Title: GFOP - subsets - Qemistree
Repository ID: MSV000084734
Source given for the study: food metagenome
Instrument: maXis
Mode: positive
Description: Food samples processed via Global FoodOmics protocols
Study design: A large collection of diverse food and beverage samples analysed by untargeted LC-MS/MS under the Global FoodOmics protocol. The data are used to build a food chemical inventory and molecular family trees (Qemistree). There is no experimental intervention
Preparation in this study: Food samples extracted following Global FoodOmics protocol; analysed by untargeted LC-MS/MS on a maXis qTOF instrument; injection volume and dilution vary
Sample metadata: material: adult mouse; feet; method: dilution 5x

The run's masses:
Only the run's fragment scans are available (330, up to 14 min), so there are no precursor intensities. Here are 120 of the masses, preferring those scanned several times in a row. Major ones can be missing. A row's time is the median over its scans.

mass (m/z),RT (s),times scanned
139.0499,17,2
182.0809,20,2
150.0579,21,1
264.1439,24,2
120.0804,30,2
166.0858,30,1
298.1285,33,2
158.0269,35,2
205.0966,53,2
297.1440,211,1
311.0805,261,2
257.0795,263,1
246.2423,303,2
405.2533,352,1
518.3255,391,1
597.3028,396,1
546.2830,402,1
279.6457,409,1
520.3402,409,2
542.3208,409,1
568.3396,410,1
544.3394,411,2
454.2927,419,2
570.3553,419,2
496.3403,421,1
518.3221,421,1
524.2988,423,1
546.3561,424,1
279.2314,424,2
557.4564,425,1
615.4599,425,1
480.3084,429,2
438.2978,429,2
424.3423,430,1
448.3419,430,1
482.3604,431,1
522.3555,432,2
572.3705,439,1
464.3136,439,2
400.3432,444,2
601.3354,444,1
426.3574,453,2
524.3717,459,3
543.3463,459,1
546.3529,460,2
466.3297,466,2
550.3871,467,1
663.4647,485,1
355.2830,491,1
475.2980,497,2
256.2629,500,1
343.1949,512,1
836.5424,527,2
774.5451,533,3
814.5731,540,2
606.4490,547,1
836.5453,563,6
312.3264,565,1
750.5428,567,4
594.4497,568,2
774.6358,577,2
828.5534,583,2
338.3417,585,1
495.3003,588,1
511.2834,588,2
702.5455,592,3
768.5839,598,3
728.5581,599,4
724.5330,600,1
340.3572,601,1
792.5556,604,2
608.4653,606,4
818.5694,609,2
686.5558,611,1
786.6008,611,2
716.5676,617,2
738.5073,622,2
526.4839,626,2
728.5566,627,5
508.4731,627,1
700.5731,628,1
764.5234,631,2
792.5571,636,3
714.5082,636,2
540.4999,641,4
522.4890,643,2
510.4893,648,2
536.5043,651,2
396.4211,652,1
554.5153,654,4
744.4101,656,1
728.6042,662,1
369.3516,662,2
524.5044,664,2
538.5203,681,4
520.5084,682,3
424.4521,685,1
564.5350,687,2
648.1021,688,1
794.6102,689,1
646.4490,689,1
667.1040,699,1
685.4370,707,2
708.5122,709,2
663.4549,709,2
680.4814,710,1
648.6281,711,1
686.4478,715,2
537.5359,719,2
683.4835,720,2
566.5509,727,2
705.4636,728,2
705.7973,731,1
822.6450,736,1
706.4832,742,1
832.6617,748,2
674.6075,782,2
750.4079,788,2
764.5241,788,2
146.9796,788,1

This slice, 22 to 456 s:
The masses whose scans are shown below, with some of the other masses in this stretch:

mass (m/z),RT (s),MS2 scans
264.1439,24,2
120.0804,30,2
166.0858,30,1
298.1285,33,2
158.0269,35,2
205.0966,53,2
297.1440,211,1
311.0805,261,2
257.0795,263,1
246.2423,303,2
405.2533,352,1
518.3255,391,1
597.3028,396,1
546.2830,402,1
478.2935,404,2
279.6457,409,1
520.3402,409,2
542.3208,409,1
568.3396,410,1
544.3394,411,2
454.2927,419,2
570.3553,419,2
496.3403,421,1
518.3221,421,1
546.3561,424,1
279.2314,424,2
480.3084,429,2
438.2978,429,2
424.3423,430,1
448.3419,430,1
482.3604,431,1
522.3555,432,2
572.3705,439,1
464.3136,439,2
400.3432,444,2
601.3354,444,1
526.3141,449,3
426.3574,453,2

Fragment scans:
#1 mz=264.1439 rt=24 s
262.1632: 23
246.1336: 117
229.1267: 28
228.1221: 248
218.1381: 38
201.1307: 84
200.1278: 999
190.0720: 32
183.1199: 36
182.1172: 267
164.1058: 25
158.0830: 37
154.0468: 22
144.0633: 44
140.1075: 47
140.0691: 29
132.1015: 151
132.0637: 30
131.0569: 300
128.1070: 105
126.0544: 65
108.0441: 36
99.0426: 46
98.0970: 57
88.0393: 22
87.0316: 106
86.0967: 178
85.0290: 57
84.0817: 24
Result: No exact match. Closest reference: a known compound, CC(C)(C)C(N)C(=O)OCC(=O)C(O)C(O)C(O)CO ([M+H]+ 294.1547), shifted by -30.0106 (-CH2O). Formula C11H21NO6, [M+H]+. The scaffold is a hypothesis.
Peaks: 85.0290 C4H5O2+ (loss of C7H17NO4); 86.0967 C5H12N+ (loss of C6H10O6); 98.0970 C6H12N+ (loss of C5H10O6); 126.0544 C6H8NO2+; 128.1070 C7H14NO+ (loss of C4H8O5); 132.1015 C6H14NO2+ (loss of C5H8O4); 140.1075 C8H14NO+ (loss of C3H8O5); 164.1058 C10H14NO+; 182.1172 C10H16NO2+; 200.1278 C10H18NO3+ (loss of CH2O2 + H2O); 218.1381 C10H20NO4+ (loss of CH2O2); 228.1221 C11H18NO4+ (loss of 2 H2O); 246.1336 C11H20NO5+ (loss of H2O)

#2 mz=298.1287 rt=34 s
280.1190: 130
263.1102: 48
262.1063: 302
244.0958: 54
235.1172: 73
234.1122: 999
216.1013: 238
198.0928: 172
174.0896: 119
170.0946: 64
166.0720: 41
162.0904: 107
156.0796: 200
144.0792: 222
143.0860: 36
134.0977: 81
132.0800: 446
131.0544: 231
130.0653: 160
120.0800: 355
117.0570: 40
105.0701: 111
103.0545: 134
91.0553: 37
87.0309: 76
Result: Ion C14H20NO6+, likely [M+H]+ of C14H19NO6; structure open.
Peaks: 103.0545 C8H7+ (loss of C6H13NO6); 105.0701 C8H9+ (loss of C6H11NO6); 120.0800 C8H10N+ (loss of C6H10O6); 130.0653 C9H8N+ (loss of C5H12O6); 132.0800 C9H10N+ (loss of C5H10O6); 156.0796 C11H10N+; 162.0904 C10H12NO+ (loss of C4H8O5); 216.1013 C13H14NO2+; 234.1122 C13H16NO3+ (loss of CH2O2 + H2O); 244.0958 C14H14NO3+ (loss of 3 H2O); 262.1063 C14H16NO4+ (loss of 2 H2O)
Candidates for C14H19NO6 [M+H]+, with the chance of each: O=C(O)C(Cc1ccccc1)NCC1(O)OCC(O)C1O: 0.28; O=CC(NC(Cc1ccccc1)C(=O)O)C(O)C(O)CO (in silico): 0.05; O=C(O)C(Cc1ccccc1)N=CC(O)C(O)C(O)CO (in silico): 0.03; none of these: 0.64

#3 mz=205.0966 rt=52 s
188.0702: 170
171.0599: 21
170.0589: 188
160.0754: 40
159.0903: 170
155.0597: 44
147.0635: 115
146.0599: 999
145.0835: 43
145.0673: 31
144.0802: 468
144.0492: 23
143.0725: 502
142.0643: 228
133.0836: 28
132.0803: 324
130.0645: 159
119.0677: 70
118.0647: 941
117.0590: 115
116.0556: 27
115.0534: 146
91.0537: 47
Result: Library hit: Tryptophan; C11H12N2O2; [M+H]+; NC(Cc1c[nH]c2ccccc12)C(=O)O.
Peaks: 91.0537 C7H7+ (loss of C4H6N2O2); 115.0534 C9H7+ (loss of C2H6N2O2); 118.0647 C8H8N+ (piece *c1c[nH]c2ccccc12); 130.0645 C9H8N+ indolylmethyl (quinolinium); 132.0803 C9H10N+ (piece *Cc1c[nH]c2ccccc12); 142.0643 C10H8N+ (loss of CH5NO2); 143.0725 C10H9N+•; 144.0802 C10H10N+ (loss of CH3NO2); 146.0599 C9H8NO+ (loss of C2H5NO); 159.0903 C10H11N2+ tryptophan immonium; 170.0589 C11H8NO+ (loss of H2O + NH3); 188.0702 C11H10NO2+ (loss of NH3)

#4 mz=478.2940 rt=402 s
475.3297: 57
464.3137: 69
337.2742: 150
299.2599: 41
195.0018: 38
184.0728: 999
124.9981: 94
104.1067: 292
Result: Composition C23H45NO7P+; not identified further. Class: Glycerophospholipids.
Peaks: 104.1067 C5H14NO+; 337.2742 C21H37O3+ (loss of C2H8NO4P)

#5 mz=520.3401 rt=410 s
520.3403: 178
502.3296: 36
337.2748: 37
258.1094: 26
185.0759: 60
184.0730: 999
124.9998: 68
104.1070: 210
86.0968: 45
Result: Level 3: LPC 18:2 | C26H50NO7P | [M+H]+. Double-bond position and branching are not determined.
Peaks: 86.0968 C5H12N+; 104.1070 C5H14NO+; 124.9998 C2H6O4P+; 520.3403 C26H51NO7P+ (precursor)

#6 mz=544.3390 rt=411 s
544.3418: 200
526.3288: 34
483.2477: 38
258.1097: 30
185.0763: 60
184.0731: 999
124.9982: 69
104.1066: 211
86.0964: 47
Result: Level 3: LPC 20:4 | C28H50NO7P | [M+H]+. Double-bond position and branching are not determined.
Peaks: 86.0964 C5H12N+; 104.1066 C5H14NO+; 544.3418 C28H51NO7P+ (precursor)

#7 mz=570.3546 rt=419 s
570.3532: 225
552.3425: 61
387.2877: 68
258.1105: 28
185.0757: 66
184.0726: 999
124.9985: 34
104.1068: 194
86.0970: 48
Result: LPC 22:5, C30H52NO7P, [M+H]+; lysophosphatidylcholine by its class-specific fragments.
Peaks: 86.0970 C5H12N+; 104.1068 C5H14NO+; 387.2877 C25H39O3+ (loss of C5H14NO4P); 552.3425 C30H51NO6P+ (loss of H2O); 570.3532 C30H53NO7P+ (precursor)

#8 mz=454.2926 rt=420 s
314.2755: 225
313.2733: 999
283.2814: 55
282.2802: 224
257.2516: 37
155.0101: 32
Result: Lipid: LPE 16:0 (C21H44NO7P, [M+H]+). Branching and the place of the chain on the backbone are not determined.
Peaks: 313.2733 C19H37O3+ (loss of C2H8NO4P)

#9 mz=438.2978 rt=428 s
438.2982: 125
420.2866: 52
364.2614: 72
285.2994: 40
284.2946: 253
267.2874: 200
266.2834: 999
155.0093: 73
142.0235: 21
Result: Level 3: C21H44NO6P | [M+H]+ | LPE O-16:1 or isomer. Double-bond position and branching are not determined.
Peaks: 155.0093 C3H8O5P+; 266.2834 C18H36N+ (loss of C3H9O6P); 284.2946 C18H38NO+ (loss of C3H7O5P); 364.2614 C18H39NO4P+ (loss of C3H6O2); 420.2866 C21H43NO5P+ (loss of H2O); 438.2982 C21H45NO6P+ (precursor)

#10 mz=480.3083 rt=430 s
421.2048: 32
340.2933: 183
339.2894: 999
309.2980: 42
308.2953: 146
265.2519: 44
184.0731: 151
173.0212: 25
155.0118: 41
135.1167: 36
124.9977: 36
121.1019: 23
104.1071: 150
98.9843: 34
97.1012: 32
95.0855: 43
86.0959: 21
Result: Composition C23H47NO7P+; not identified further. Class: Glycerophospholipids.
Peaks: 95.0855 C7H11+; 104.1071 C5H14NO+; 265.2519 C18H33O+; 308.2953 C20H38NO+ (loss of C3H9O6P); 339.2894 C21H39O3+ (loss of C2H8NO4P)

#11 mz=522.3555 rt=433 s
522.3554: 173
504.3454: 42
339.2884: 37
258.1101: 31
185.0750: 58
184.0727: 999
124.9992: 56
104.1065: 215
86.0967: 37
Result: Lipid: LPC 18:1 (C26H52NO7P, [M+H]+). Double-bond position and branching are not determined.
Peaks: 104.1065 C5H14NO+; 124.9992 C2H6O4P+; 504.3454 C26H51NO6P+ (loss of H2O); 522.3554 C26H53NO7P+ (precursor)

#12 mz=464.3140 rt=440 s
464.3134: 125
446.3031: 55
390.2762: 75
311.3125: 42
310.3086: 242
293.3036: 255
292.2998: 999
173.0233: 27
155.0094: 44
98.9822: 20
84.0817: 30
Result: Ion C23H47NO6P+, likely [M+H]+ of C23H46NO6P; structure open.
Peaks: 155.0094 C3H8O5P+; 292.2998 C20H38N+ (loss of C3H9O6P); 310.3086 C20H40NO+ (loss of C3H7O5P); 390.2762 C20H41NO4P+ (loss of C3H6O2); 446.3031 C23H45NO5P+ (loss of H2O); 464.3134 C23H47NO6P+ (precursor)
Candidates for C23H46NO6P [M+H]+, with the chance of each: CCCCCC=CCC=CCCCCCCCCNCCOP(=O)(O)OCC(O)CO (in silico): 0.14; none of these: 0.86

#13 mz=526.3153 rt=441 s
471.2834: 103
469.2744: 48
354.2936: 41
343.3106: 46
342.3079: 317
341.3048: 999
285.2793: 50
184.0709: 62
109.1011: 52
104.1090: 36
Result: Composition C24H49NO9P+; not identified further. Class: Glycerophospholipids.
Peaks: 109.1011 C8H13+; 285.2793 C18H37O2+; 341.3048 C21H41O3+ (loss of C3H8NO6P)

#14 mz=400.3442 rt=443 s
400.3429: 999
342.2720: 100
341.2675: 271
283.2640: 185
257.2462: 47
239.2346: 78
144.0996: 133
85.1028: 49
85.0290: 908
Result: Composition C23H46NO4+; not identified further.
Peaks: 85.0290 C4H5O2+; 257.2462 C16H33O2+ (loss of C7H13NO2); 283.2640 C18H35O2+ (loss of C5H11NO2); 341.2675 C20H37O4+ (loss of C3H9N); 400.3429 C23H46NO4+ (precursor)

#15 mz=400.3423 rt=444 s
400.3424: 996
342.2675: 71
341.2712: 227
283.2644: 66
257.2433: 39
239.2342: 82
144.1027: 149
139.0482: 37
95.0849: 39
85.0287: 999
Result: Composition C23H46NO4+; not identified further. This scan alone may not settle the call.
Peaks: 85.0287 C4H5O2+; 400.3424 C23H46NO4+ (precursor)

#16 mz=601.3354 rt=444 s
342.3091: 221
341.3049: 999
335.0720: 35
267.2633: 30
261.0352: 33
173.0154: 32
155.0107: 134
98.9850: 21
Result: Probably LPI 18:0, C27H53O12P, as [M+H]+.
Peaks: 155.0107 C3H8O5P+; 341.3049 C21H41O3+

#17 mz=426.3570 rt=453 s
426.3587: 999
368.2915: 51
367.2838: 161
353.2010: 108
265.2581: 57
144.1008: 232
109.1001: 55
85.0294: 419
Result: Lipid: CAR 18:1 (C25H47NO4, [M+H]+). Double-bond position and branching are not determined.
Peaks: 109.1001 C8H13+; 144.1008 C7H14NO2+; 367.2838 C22H39O4+ (loss of C3H9N); 426.3587 C25H48NO4+ (precursor)

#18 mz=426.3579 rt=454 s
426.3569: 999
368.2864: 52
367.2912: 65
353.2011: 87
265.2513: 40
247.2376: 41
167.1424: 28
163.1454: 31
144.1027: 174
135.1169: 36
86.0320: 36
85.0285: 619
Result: Composition C25H48NO4+; not identified further. This scan alone may not settle the call.
Peaks: 85.0285 C4H5O2+; 135.1169 C10H15+; 167.1424 C11H19O+; 265.2513 C18H33O+ (loss of C7H15NO3); 426.3569 C25H48NO4+ (precursor)

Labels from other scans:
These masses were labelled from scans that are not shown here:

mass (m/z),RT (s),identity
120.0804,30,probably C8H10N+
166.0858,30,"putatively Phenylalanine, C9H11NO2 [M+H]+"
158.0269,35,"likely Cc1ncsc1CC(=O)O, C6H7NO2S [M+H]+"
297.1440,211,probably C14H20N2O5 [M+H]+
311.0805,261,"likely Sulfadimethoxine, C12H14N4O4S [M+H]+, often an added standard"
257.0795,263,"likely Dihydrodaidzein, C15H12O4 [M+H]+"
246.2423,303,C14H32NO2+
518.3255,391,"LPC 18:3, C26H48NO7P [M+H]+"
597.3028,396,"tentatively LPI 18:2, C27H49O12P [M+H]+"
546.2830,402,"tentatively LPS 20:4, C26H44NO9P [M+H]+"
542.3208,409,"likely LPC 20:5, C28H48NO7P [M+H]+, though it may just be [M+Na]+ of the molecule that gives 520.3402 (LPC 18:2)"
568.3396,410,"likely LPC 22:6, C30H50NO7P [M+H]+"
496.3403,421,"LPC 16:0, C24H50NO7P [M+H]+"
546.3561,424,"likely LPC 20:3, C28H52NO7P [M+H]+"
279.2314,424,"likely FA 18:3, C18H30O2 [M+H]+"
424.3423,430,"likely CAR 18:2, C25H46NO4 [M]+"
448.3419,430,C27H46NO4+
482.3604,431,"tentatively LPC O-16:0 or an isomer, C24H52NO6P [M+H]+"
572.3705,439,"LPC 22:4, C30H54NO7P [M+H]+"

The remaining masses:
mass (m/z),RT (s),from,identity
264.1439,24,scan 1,probably C11H21NO6 [M+H]+
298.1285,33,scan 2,probably C14H19NO6 [M+H]+
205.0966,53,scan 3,"putatively Tryptophan, C11H12N2O2 [M+H]+"
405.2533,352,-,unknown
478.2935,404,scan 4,C23H45NO7P+
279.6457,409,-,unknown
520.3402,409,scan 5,"LPC 18:2, C26H50NO7P [M+H]+"
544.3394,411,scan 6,"LPC 20:4, C28H50NO7P [M+H]+"
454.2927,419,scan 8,"LPE 16:0, C21H44NO7P [M+H]+"
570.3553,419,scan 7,"LPC 22:5, C30H52NO7P [M+H]+"
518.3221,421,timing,probably [M+Na]+ of the molecule that gives 496.3403 (LPC 16:0)
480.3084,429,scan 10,C23H47NO7P+
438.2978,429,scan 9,"tentatively LPE O-16:1 or an isomer, C21H44NO6P [M+H]+"
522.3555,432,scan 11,"LPC 18:1, C26H52NO7P [M+H]+"
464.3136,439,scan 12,probably C23H46NO6P [M+H]+
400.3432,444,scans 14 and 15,C23H46NO4+
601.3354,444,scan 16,"likely LPI 18:0, C27H53O12P [M+H]+"
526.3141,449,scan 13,C24H49NO9P+
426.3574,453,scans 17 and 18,"CAR 18:1, C25H47NO4 [M+H]+"

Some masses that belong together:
- At 421 s, 2 masses probably come from one molecule, LPC 16:0 (C24H50NO7P): 496.3403 [M+H]+ and 518.3221 [M+Na]+.